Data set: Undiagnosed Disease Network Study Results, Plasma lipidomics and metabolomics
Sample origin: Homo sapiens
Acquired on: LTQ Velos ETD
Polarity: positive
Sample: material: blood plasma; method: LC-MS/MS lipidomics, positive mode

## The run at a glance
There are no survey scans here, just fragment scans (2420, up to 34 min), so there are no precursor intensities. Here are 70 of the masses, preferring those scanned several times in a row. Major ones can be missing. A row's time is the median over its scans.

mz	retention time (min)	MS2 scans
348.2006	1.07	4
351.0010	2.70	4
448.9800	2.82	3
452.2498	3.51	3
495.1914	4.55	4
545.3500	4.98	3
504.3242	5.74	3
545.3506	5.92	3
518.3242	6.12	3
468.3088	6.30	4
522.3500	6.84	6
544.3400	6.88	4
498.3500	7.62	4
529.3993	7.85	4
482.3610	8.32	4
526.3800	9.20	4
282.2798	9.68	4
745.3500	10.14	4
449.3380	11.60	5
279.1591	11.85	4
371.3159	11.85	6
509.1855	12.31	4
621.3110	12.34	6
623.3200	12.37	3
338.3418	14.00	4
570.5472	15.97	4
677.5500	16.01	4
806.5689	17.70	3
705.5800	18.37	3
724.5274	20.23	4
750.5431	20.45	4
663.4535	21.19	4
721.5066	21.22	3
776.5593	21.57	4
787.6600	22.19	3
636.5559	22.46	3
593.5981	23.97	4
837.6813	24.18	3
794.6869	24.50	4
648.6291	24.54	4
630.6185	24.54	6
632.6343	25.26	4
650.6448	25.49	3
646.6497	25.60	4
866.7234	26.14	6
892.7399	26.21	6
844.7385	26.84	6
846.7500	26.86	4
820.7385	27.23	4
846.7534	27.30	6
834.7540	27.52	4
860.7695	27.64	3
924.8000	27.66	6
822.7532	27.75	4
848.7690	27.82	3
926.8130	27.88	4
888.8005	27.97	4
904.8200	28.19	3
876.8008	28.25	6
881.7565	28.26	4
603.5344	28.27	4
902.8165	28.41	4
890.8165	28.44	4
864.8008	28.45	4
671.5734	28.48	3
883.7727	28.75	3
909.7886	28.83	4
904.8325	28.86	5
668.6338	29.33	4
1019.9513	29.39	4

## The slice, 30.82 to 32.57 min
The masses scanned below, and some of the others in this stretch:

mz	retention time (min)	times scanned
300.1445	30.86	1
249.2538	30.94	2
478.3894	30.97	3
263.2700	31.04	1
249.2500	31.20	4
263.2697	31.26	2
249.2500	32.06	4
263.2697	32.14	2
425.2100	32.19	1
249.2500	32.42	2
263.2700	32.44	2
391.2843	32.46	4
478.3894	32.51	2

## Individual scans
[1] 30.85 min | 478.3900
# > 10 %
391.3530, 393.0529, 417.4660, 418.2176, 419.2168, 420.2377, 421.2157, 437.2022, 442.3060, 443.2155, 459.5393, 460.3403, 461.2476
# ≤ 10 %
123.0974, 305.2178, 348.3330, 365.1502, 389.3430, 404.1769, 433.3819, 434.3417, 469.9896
Best ion formula, uncertain: C29H52NO4+. This scan alone may not settle the call.

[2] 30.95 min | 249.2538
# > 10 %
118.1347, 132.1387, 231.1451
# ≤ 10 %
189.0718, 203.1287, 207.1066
Low-mass fragments fit 132.1387 C7H18NO+.

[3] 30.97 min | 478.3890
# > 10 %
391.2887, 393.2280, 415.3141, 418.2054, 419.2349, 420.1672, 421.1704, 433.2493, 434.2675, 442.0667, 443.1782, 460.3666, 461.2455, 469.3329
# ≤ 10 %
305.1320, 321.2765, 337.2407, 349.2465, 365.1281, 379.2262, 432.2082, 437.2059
Best ion formula, uncertain: C29H52NO4+. This scan alone may not settle the call.

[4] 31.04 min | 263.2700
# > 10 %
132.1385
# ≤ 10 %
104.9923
Best ion formula, uncertain: C14H35N2O2+.
Assigned peaks: m/z 132.1385 C7H18NO+ (loss of C7H17NO)

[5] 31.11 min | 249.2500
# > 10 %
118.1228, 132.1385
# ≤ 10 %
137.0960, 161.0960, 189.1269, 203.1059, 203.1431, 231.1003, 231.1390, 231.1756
Not annotated.

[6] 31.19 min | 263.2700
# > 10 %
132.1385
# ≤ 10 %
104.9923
Best ion formula, uncertain: C14H35N2O2+.
Assigned peaks: m/z 132.1385 C7H18NO+ (loss of C7H17NO)

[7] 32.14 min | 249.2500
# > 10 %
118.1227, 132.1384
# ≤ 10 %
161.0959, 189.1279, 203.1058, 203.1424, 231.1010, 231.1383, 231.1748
No confident match or formula.

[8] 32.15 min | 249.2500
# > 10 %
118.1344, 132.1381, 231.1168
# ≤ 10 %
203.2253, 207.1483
Unassigned.

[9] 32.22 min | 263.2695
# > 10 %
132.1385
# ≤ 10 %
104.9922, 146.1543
Best ion formula, uncertain: C14H35N2O2+.
Assigned peaks: m/z 132.1385 C7H18NO+ (loss of C7H17NO)

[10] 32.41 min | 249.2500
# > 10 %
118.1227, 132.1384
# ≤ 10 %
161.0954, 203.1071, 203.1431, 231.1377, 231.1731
Unknown.

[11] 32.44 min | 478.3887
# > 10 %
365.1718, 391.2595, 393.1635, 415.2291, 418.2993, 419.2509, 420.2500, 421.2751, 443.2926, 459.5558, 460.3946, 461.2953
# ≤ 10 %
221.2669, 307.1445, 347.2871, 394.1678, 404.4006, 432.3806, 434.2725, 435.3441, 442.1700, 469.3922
Best ion formula, uncertain: C29H52NO4+. This scan alone may not settle the call.

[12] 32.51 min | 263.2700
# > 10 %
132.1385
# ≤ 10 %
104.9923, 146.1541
Best ion formula, uncertain: C14H35N2O2+.
Assigned peaks: m/z 132.1385 C7H18NO+ (loss of C7H17NO)

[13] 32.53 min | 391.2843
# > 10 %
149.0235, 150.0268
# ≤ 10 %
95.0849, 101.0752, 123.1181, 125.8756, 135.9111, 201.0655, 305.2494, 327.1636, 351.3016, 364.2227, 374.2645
[M+H]+ of C24H38O4; a weak lead is Diisooctyl phthalate, CC(C)CCCCCOC(=O)c1ccccc1C(=O)OCCCCCC(C)C or something close to it. Class: Benzene and substituted derivatives.
Assigned peaks: m/z 95.0849 C7H11+; m/z 149.0235 C8H5O3+
Candidates for C24H38O4 [M+H]+, with the chance of each: Diisooctyl phthalate, CC(C)CCCCCOC(=O)c1ccccc1C(=O)OCCCCCC(C)C (0.06); Dioctyl Phthalate, CCCCCCCCOC(=O)c1ccccc1C(=O)OCCCCCCCC (0.05); Di-n-2-propylpentylphthalate, CCCC(CCC)COC(=O)c1ccccc1C(=O)OCC(CCC)CCC (0.04); not listed (0.85)

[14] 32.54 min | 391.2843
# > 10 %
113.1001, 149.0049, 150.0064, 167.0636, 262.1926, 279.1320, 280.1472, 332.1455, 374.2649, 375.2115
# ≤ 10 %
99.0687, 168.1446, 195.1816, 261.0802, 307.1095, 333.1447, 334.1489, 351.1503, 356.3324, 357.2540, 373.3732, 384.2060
The ion is C24H39O4+. This scan alone may not settle the call. Much of the strong signal is not assigned to this ion.

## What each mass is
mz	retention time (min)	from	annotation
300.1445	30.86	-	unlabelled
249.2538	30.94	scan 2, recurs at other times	unlabelled (perhaps background, or a peak's tail)
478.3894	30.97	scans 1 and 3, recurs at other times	tentatively C29H52NO4+ (perhaps background, or a peak's tail)
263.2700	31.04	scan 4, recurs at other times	tentatively C14H35N2O2+ (perhaps background, or a peak's tail)
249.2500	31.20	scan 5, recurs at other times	unlabelled (perhaps background, or a peak's tail)
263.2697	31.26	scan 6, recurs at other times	tentatively C14H35N2O2+ (perhaps background, or a peak's tail)
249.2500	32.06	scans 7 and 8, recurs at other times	unlabelled (perhaps background, or a peak's tail)
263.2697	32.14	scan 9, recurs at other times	tentatively C14H35N2O2+ (perhaps background, or a peak's tail)
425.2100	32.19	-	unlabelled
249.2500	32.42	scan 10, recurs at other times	unlabelled (perhaps background, or a peak's tail)
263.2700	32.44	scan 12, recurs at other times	tentatively C14H35N2O2+ (perhaps background, or a peak's tail)
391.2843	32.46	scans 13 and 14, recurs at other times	tentatively Diisooctyl phthalate or an isomer, C24H38O4 [M+H]+, usually a lab contaminant (perhaps background, or a peak's tail)
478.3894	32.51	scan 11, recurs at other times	tentatively C29H52NO4+ (perhaps background, or a peak's tail)